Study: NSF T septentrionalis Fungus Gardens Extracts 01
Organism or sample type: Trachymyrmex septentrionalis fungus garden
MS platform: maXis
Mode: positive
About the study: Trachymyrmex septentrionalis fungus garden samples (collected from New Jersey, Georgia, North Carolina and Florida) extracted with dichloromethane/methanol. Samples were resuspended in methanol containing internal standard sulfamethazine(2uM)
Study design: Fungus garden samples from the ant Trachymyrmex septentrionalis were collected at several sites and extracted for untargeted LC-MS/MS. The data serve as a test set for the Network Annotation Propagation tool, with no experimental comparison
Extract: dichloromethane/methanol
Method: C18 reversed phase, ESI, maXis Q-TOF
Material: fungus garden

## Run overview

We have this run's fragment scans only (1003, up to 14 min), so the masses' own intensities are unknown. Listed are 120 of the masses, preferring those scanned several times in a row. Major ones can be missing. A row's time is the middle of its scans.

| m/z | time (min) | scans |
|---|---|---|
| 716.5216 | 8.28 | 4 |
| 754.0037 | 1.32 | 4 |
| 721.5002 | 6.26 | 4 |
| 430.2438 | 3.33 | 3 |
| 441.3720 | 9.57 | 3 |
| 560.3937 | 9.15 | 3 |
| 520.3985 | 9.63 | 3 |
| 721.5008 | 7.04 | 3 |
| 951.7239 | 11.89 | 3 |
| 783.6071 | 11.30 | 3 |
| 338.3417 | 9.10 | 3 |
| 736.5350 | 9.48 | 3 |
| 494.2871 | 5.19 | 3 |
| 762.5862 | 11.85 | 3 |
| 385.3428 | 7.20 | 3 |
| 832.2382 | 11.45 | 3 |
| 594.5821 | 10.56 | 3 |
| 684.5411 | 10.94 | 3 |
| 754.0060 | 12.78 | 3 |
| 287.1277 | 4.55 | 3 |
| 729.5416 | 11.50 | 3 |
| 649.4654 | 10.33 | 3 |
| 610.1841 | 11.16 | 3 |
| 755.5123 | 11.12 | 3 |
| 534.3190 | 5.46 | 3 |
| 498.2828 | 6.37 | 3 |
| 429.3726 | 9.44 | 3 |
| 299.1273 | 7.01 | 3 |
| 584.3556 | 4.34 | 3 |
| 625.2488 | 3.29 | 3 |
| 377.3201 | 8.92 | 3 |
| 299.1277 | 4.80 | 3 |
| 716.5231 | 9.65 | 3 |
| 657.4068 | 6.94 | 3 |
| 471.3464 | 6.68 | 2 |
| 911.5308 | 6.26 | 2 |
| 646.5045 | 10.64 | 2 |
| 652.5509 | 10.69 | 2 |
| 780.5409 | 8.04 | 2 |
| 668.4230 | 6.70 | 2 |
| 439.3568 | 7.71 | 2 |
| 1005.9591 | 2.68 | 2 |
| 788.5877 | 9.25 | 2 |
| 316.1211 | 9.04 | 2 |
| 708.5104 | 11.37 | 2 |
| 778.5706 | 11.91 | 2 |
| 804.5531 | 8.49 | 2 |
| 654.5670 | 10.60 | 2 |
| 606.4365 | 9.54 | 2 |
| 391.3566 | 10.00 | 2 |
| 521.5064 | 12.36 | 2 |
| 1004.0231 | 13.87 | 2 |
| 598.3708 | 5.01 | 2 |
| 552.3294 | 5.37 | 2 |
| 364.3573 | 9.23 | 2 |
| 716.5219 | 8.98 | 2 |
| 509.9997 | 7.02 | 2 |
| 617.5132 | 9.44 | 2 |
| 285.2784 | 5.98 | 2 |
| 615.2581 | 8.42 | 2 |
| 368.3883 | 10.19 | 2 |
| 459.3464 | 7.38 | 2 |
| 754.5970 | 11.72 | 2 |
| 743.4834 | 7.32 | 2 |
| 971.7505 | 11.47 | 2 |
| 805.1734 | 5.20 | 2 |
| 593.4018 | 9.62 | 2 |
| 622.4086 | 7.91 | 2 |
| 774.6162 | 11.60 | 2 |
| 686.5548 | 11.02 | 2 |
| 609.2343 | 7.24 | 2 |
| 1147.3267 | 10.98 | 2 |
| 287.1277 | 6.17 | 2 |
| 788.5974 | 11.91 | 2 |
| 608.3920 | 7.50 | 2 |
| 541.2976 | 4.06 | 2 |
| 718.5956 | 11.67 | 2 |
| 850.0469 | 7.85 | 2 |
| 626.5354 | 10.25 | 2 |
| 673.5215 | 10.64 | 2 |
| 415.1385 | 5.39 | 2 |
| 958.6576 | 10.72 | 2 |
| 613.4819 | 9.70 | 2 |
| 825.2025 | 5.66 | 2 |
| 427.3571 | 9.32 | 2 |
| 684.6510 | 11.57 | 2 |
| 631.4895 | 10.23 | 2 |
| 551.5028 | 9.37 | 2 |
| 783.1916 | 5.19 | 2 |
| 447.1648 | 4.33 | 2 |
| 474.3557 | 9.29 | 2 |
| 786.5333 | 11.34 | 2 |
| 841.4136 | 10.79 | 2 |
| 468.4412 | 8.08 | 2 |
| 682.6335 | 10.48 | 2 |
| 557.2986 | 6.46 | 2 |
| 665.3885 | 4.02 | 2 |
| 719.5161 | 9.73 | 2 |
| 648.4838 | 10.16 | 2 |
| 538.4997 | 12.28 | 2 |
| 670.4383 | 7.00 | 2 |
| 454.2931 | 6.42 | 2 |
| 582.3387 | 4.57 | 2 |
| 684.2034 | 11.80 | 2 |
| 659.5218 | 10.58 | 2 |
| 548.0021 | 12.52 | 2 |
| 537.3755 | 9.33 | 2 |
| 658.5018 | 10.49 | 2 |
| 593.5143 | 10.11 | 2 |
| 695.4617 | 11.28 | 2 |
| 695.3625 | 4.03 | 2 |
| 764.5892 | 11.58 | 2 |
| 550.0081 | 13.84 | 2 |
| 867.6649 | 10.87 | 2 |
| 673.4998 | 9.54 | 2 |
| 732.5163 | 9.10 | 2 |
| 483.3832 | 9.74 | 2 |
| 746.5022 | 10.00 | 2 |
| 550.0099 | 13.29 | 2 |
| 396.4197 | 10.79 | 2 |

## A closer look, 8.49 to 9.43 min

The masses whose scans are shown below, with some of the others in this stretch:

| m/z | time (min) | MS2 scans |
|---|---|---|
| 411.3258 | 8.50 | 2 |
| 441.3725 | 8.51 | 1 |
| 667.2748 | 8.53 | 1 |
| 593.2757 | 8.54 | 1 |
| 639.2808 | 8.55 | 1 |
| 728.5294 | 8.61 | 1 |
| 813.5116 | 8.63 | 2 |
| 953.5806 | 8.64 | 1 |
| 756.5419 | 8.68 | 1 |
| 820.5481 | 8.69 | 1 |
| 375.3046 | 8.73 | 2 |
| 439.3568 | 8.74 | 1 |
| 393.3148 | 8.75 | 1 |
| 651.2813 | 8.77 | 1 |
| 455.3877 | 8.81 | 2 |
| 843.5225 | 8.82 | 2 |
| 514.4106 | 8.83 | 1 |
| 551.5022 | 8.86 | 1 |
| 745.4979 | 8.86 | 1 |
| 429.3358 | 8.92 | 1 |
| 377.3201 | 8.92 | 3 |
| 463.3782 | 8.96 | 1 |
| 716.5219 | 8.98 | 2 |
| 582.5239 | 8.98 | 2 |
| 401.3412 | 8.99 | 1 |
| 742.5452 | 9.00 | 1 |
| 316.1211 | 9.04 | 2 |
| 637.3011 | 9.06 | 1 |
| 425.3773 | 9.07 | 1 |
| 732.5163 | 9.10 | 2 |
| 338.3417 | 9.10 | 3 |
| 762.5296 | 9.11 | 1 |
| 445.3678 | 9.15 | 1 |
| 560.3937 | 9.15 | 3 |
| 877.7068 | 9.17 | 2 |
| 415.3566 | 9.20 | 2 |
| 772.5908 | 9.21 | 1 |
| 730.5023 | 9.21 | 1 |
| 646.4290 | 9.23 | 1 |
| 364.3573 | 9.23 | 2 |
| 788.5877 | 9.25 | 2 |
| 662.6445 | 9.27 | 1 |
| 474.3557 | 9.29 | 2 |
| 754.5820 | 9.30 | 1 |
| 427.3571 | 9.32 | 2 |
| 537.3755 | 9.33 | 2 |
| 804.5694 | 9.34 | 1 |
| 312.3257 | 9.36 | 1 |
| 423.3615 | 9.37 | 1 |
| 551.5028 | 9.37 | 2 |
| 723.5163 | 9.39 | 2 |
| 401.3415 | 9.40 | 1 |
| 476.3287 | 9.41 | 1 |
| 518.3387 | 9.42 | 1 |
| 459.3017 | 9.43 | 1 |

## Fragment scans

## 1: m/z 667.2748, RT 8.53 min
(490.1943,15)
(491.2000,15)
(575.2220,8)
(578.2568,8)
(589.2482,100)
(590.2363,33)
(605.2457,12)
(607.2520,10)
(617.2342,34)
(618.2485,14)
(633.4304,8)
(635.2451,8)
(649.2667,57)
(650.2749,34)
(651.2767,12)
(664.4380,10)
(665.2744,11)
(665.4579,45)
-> Ion formula probably C37H39N4O8+. A better scan would help confirm this.

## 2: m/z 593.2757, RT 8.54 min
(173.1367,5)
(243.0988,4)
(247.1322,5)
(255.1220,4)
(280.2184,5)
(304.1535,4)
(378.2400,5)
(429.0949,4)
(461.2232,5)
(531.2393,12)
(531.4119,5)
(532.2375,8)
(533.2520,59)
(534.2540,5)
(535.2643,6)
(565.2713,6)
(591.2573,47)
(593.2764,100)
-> Ion formula probably C35H37N4O5+.
Peak formulas, by exact mass:
- 593.2764 precursor
- 533.2520 C33H33N4O3+ (loss of C2H4O2)
- 532.2375 C34H32N2O4+•
- 531.2393 C33H31N4O3+ (loss of C2H6O2)
- 461.2232 C31H29N2O2+ (loss of C4H8N2O3)
- 304.1535 C17H22NO4+
- 255.1220 C13H19O5+
- 247.1322 C15H19O3+

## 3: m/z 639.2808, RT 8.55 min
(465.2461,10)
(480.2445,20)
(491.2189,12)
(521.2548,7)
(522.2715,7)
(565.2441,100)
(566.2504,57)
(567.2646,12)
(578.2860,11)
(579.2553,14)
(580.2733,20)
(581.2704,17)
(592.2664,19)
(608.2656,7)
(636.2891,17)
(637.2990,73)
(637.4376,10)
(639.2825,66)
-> Ion formula probably C36H39N4O7+.
Peak formulas, by exact mass:
- 639.2825 precursor
- 592.2664 C35H36N4O5+•
- 578.2860 C35H38N4O4+•
- 566.2504 C35H36NO6+ (loss of CH3N3O)
- 565.2441 C33H33N4O5+ (loss of C3H6O2)
- 480.2445 C34H30N3+

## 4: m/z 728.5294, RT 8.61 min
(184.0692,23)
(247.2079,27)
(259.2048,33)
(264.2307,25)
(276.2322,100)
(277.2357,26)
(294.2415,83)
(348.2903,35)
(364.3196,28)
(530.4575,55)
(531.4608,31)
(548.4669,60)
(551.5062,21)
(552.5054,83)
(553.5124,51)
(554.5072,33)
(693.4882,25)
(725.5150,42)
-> Ion formula probably C40H74NO10+.
Peak formulas, by exact mass:
- 554.5072 C38H66O2+•
- 551.5062 C38H65NO+•
- 548.4669 C34H62NO4+ (loss of C6H12O6)
- 531.4608 C31H63O6+ (loss of C9H11NO4)
- 530.4575 C34H60NO3+ (loss of C6H14O7)
- 364.3196 C23H42NO2+
- 348.2903 C22H38NO2+
- 294.2415 C18H32NO2+
- 276.2322 C18H30NO+
- 264.2307 C17H30NO+
- 259.2048 C18H27O+

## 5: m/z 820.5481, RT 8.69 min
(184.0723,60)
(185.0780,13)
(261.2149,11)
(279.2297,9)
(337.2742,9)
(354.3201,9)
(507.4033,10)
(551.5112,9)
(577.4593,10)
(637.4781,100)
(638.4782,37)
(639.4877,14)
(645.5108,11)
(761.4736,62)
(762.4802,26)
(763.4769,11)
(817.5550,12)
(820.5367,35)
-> Ion C44H80NNaO9P+, likely [M+Na]+ of C44H80NO9P; structure open. A better scan would help confirm this.
Peak formulas, by exact mass:
- 820.5367 precursor
- 762.4802 C41H72NaO9P+•
- 761.4736 C41H71NaO9P+ (loss of C3H9N)
- 638.4782 C39H68NaO3P+•
- 337.2742 C21H37O3+
- 279.2297 C16H32NaO2+

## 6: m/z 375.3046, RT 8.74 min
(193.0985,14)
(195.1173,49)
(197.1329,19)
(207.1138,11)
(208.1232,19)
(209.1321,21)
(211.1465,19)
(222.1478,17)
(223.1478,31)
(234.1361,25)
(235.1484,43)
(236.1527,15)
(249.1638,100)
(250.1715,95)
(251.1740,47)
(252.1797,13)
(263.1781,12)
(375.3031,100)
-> Ion formula probably C28H39+. A better scan would help confirm this.
Peak formulas, by exact mass:
- 375.3031 precursor
- 263.1781 C20H23+ (loss of C8H16)
- 250.1715 C19H22+•
- 249.1638 C19H21+ (loss of C9H18)
- 235.1484 C18H19+ (loss of C10H20)
- 223.1478 C17H19+ (loss of C11H20)
- 209.1321 C16H17+ (loss of C12H22)
- 197.1329 C15H17+ (loss of C13H22)
- 195.1173 C15H15+ (loss of C13H24)

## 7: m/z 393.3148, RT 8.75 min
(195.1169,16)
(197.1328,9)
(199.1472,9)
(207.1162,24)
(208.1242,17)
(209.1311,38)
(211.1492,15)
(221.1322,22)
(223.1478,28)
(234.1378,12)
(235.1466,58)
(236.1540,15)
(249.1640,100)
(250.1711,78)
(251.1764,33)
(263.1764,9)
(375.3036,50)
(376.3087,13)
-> Ion formula probably C28H41O+.
Peak formulas, by exact mass:
- 375.3036 C28H39+ (loss of H2O)
- 250.1711 C19H22+•
- 249.1640 C19H21+ (loss of C9H20O)
- 223.1478 C17H19+ (loss of C11H22O)
- 221.1322 C17H17+ (loss of C11H24O)
- 208.1242 C16H16+•
- 207.1162 C16H15+ (loss of C12H26O)
- 199.1472 C15H19+ (loss of C13H22O)
- 197.1328 C15H17+ (loss of C13H24O)
- 195.1169 C15H15+ (loss of C13H26O)

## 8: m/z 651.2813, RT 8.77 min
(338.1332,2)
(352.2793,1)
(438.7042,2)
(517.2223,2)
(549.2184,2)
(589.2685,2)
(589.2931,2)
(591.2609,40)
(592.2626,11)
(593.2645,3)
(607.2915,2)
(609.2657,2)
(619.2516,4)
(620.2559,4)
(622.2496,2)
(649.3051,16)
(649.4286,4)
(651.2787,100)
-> Ion formula probably C37H39N4O7+. Likely class: Tetrapyrroles and derivatives.
Peak formulas, by exact mass:
- 651.2787 precursor
- 619.2516 C36H35N4O6+ (loss of CH4O)
- 607.2915 C36H39N4O5+ (loss of CO2)
- 591.2609 C35H35N4O5+ (loss of C2H4O2)

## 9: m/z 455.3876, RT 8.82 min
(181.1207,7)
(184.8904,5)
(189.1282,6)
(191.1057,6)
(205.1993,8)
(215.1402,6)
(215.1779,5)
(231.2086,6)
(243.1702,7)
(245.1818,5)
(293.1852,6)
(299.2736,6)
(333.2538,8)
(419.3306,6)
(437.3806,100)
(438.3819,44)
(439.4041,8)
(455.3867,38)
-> Ion formula probably C31H51O2+.

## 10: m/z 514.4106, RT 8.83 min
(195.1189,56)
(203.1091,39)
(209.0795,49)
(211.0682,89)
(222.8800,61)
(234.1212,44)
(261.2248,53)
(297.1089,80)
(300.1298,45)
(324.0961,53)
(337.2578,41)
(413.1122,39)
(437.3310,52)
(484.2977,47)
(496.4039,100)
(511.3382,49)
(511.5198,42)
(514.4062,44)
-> Ion formula probably C29H56NO6+. A better scan would help confirm this. Some main peaks are unassigned, so the spectrum may be mixed.

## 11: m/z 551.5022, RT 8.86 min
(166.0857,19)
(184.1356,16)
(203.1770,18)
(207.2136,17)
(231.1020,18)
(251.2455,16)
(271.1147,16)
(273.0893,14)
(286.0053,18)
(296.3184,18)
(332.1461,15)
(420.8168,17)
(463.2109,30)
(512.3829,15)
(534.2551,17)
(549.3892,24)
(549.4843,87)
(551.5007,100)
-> Ion formula probably C35H67O4+.

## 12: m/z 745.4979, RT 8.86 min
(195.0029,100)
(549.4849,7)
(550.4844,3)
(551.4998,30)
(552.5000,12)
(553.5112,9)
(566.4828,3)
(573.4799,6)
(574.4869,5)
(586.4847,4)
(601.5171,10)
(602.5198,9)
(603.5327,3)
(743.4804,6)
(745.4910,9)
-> Ion formula probably C38H75NaO10P+.
Peak formulas, by exact mass:
- 745.4910 precursor
- 601.5171 C37H70NaO4+ (loss of CH5O6P)
- 551.4998 C33H68NaO4+ (loss of C5H7O6P)
- 195.0029 C3H9NaO6P+

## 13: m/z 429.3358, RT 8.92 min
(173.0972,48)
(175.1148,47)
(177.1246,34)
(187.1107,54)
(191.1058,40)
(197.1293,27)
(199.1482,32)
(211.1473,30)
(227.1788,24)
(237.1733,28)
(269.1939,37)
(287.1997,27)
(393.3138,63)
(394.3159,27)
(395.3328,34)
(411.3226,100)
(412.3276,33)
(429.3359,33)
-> Ion formula C28H45O3+; adduct and structure open.

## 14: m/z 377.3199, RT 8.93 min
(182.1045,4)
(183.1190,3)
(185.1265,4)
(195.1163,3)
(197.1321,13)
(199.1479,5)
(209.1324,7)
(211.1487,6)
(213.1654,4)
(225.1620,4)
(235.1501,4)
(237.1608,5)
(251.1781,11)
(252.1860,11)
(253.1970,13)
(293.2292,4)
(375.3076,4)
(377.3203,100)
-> Ion formula probably C28H41+.

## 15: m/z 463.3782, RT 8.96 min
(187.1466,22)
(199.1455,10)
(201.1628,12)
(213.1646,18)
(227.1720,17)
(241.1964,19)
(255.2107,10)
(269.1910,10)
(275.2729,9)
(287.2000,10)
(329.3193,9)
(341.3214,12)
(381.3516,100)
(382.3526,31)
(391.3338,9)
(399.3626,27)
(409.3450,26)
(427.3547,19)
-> Ion C29H51O4+, likely [M+H]+ of C29H50O4; structure open.
Peak formulas, by exact mass:
- 427.3547 C29H47O2+ (loss of 2 H2O)
- 409.3450 C29H45O+ (loss of 3 H2O)
- 399.3626 C28H47O+ (loss of CH2O2 + H2O)
- 391.3338 C29H43+
- 381.3516 C28H45+
- 341.3214 C25H41+ (loss of C4H10O4)
- 329.3193 C24H41+ (loss of C5H10O4)
- 275.2729 C20H35+ (loss of C9H16O4)
- 213.1646 C16H21+
- 201.1628 C15H21+

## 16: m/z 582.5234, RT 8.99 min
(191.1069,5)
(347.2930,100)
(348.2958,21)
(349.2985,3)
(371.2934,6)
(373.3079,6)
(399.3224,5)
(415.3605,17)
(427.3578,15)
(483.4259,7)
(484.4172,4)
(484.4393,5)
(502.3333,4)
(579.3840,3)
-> Candidate ion formulas, none certain: C39H68NO2+, score 0.60. If right, neutral C39H67NO2, [M+H]+. Assuming C39H68NO2+: assigned product ions: 427.3578 C29H47O2+, 373.3079 C25H41O2+, 371.2934 C25H39O2+, 347.2930 C23H39O2+, 191.1069 C12H15O2+.

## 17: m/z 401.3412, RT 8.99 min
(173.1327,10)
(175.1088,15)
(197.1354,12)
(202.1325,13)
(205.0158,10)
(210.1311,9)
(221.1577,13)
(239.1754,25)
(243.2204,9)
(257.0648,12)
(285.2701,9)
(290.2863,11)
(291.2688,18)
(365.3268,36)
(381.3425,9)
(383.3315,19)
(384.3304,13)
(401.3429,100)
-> Ion C27H45O2+, likely [M+H]+ of C27H44O2; structure open. Some main peaks are unassigned, so the spectrum may be mixed.

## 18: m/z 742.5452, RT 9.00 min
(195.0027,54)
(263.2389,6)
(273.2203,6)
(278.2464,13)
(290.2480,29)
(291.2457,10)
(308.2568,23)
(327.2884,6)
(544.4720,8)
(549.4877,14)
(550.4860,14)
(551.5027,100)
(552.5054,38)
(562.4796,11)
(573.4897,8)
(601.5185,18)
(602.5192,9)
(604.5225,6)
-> Likely the lipid HexCer 35:3;O4 (C41H75NO10, [M+H]+). A better scan would help confirm this.
Peak formulas, by exact mass:
- 601.5185 C39H69O4+ (loss of C2H7NO6)
- 551.5027 C35H67O4+ (loss of C6H9NO6)
- 549.4877 C35H65O4+ (loss of C6H11NO6)
- 544.4720 C35H62NO3+ (loss of C6H14O7)
- 327.2884 C20H39O3+
- 308.2568 C19H34NO2+
- 290.2480 C19H32NO+
- 278.2464 C18H32NO+
- 273.2203 C19H29O+

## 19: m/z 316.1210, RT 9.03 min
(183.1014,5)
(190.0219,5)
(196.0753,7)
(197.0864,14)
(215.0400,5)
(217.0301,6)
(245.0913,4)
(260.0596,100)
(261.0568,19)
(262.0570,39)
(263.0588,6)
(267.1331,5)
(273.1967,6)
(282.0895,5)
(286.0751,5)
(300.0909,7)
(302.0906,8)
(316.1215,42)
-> Ion formula C17H19ClN3O+; adduct and structure open. A better scan would help confirm this.

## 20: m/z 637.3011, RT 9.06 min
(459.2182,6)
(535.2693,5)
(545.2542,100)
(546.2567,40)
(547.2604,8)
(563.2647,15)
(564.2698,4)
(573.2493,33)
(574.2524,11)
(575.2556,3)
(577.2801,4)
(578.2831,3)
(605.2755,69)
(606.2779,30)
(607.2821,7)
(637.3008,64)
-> Ion C37H41N4O6+, likely [M+H]+ of C37H40N4O6; structure open.
Peak formulas, by exact mass:
- 637.3008 precursor
- 605.2755 C36H37N4O5+ (loss of CH4O)
- 577.2801 C35H37N4O4+ (loss of C2H4O2)
- 573.2493 C35H33N4O4+
- 563.2647 C34H35N4O4+ (loss of C3H6O2)
- 545.2542 C34H33N4O3+ (loss of C3H8O3)
- 535.2693 C33H35N4O3+ (loss of C4H6O3)
Structure candidates for C37H40N4O6 [M+H]+, most likely first:
- C=Cc1c(C)c2cc3[nH]c(cc4nc(c(CC(=O)OC)c5nc(cc1[nH]2)C(C)=C5C(=O)OC)C(CCC(=O)OC)C4C)c(C)c3C=C: 0.33
- C=Cc1cc2cc3[nH]c(cc4nc(cc5nc(cc1[nH]2)C(C)=C5CCC(=O)OC)C(CCC(=O)OC)=C4C)c(C)c3CCC(=O)OC: 0.03
- none of these: 0.64

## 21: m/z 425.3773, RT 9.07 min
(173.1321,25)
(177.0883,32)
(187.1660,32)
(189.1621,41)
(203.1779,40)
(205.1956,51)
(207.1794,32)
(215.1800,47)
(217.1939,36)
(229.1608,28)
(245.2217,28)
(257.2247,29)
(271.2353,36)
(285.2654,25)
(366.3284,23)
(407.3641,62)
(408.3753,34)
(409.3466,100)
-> Ion formula C30H49O+; adduct and structure open.

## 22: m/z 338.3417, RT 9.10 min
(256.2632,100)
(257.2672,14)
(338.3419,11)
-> [M+H]+ of C22H43NO; probably N-cyclohexylhexadecanamide, CCCCCCCCCCCCCCCC(=O)NC1CCCCC1 or a near isomer.
Peak formulas, by exact mass:
- 338.3419 precursor
- 256.2632 C16H34NO+ (loss of C6H10)

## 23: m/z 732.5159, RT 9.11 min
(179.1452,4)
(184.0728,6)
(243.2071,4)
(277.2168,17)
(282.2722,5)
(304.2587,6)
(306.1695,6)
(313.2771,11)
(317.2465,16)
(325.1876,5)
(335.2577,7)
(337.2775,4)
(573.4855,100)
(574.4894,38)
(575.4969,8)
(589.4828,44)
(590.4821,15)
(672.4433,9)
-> Ion formula probably C39H75NO9P+.
Peak formulas, by exact mass:
- 590.4821 C37H67O3P+•
- 589.4828 C37H65O5+
- 573.4855 C37H65O4+
- 335.2577 C21H35O3+
- 317.2465 C21H33O2+
- 313.2771 C22H35N+•
- 306.1695 C17H24NO4+
- 277.2168 C18H29O2+
- 184.0728 C5H15NO4P+

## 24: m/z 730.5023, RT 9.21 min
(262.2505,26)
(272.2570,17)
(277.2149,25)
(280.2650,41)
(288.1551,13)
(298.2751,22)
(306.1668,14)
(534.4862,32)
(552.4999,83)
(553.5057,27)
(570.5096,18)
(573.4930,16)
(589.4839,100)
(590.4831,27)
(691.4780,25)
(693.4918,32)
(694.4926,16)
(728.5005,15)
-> Ion formula C39H73NO9P+; adduct and structure open. Likely class: Glycerophospholipids.
Peak formulas, by exact mass:
- 590.4831 C37H67O3P+•
- 589.4839 C37H65O5+ (loss of C2H8NO4P)
- 570.5096 C34H68NO5+ (loss of C5H5O4P)
- 552.4999 C34H66NO4+ (loss of C5H7O5P)
- 534.4862 C34H64NO3+ (loss of C5H9O6P)
- 298.2751 C18H36NO2+
- 277.2149 C18H29O2+
- 272.2570 C16H34NO2+

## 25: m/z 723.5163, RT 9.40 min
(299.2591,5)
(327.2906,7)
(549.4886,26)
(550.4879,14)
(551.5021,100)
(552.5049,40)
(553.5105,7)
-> Ion formula probably C38H76O10P+.
Peak formulas, by exact mass:
- 551.5021 C35H67O4+ (loss of C3H9O6P)
- 549.4886 C35H65O4+
- 327.2906 C20H39O3+
- 299.2591 C18H35O3+

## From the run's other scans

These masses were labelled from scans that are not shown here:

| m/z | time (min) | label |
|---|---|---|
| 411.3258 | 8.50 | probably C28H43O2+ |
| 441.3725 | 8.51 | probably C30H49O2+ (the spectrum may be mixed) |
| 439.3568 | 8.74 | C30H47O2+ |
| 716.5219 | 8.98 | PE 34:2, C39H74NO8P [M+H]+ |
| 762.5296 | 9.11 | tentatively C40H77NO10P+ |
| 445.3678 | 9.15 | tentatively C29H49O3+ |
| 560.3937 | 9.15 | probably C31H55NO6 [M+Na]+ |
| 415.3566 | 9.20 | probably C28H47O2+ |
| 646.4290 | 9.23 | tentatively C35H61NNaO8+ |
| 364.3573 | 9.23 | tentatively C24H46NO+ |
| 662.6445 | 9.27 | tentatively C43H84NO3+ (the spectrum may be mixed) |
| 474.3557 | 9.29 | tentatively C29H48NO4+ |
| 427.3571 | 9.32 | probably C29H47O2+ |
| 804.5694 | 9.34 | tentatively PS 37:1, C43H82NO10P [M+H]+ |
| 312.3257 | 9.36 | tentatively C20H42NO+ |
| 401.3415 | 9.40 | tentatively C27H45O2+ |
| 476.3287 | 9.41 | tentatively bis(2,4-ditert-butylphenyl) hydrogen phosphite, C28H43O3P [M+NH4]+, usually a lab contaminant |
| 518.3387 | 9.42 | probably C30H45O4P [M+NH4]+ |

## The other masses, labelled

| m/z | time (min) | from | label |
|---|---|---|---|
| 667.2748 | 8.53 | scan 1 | tentatively C37H39N4O8+ |
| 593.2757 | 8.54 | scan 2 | tentatively C35H37N4O5+ |
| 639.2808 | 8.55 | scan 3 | tentatively C36H39N4O7+ |
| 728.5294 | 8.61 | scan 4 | tentatively C40H74NO10+ |
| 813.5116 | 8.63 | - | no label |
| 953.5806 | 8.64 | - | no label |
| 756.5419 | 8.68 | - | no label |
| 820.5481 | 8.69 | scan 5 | probably C44H80NO9P [M+Na]+ |
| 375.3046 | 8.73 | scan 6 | tentatively C28H39+ |
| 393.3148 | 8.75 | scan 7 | tentatively C28H41O+ |
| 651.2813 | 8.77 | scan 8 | tentatively C37H39N4O7+ |
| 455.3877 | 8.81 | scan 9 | tentatively C31H51O2+ |
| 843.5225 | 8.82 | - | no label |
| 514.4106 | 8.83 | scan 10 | tentatively C29H56NO6+ (the spectrum may be mixed) |
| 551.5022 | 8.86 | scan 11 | tentatively C35H67O4+ |
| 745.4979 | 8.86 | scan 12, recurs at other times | tentatively C38H75NaO10P+ (perhaps background, or a peak's tail) |
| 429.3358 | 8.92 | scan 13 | probably C28H45O3+ |
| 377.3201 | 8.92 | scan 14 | tentatively C28H41+ |
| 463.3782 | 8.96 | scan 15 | probably C29H50O4 [M+H]+ |
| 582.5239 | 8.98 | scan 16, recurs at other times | no label (perhaps background, or a peak's tail) |
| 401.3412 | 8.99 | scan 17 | probably C27H44O2 [M+H]+ (the spectrum may be mixed) |
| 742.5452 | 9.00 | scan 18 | likely HexCer 35:3;O4, C41H75NO10 [M+H]+ |
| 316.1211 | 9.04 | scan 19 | probably C17H19ClN3O+ |
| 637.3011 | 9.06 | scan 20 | probably C37H40N4O6 [M+H]+ |
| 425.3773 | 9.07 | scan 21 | probably C30H49O+ |
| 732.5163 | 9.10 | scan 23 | tentatively C39H75NO9P+ |
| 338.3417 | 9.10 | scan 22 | likely N-cyclohexylhexadecanamide or an isomer, C22H43NO [M+H]+, usually a lab contaminant |
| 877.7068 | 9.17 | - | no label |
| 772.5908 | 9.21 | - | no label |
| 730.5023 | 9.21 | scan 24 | C39H73NO9P+ |
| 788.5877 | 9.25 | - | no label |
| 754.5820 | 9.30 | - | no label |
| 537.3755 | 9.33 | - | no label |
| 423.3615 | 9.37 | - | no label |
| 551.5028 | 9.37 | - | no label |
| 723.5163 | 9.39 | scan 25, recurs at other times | tentatively C38H76O10P+ (perhaps background, or a peak's tail) |
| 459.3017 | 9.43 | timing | probably [M+H]+ of the molecule that gives 476.3287 (C28H43O3P), usually a lab contaminant |

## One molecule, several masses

- At 9.41 min, 2 masses probably come from one molecule, tentatively bis(2,4-ditert-butylphenyl) hydrogen phosphite (C28H43O3P), usually a lab contaminant: 476.3287 [M+NH4]+ and 459.3017 [M+H]+.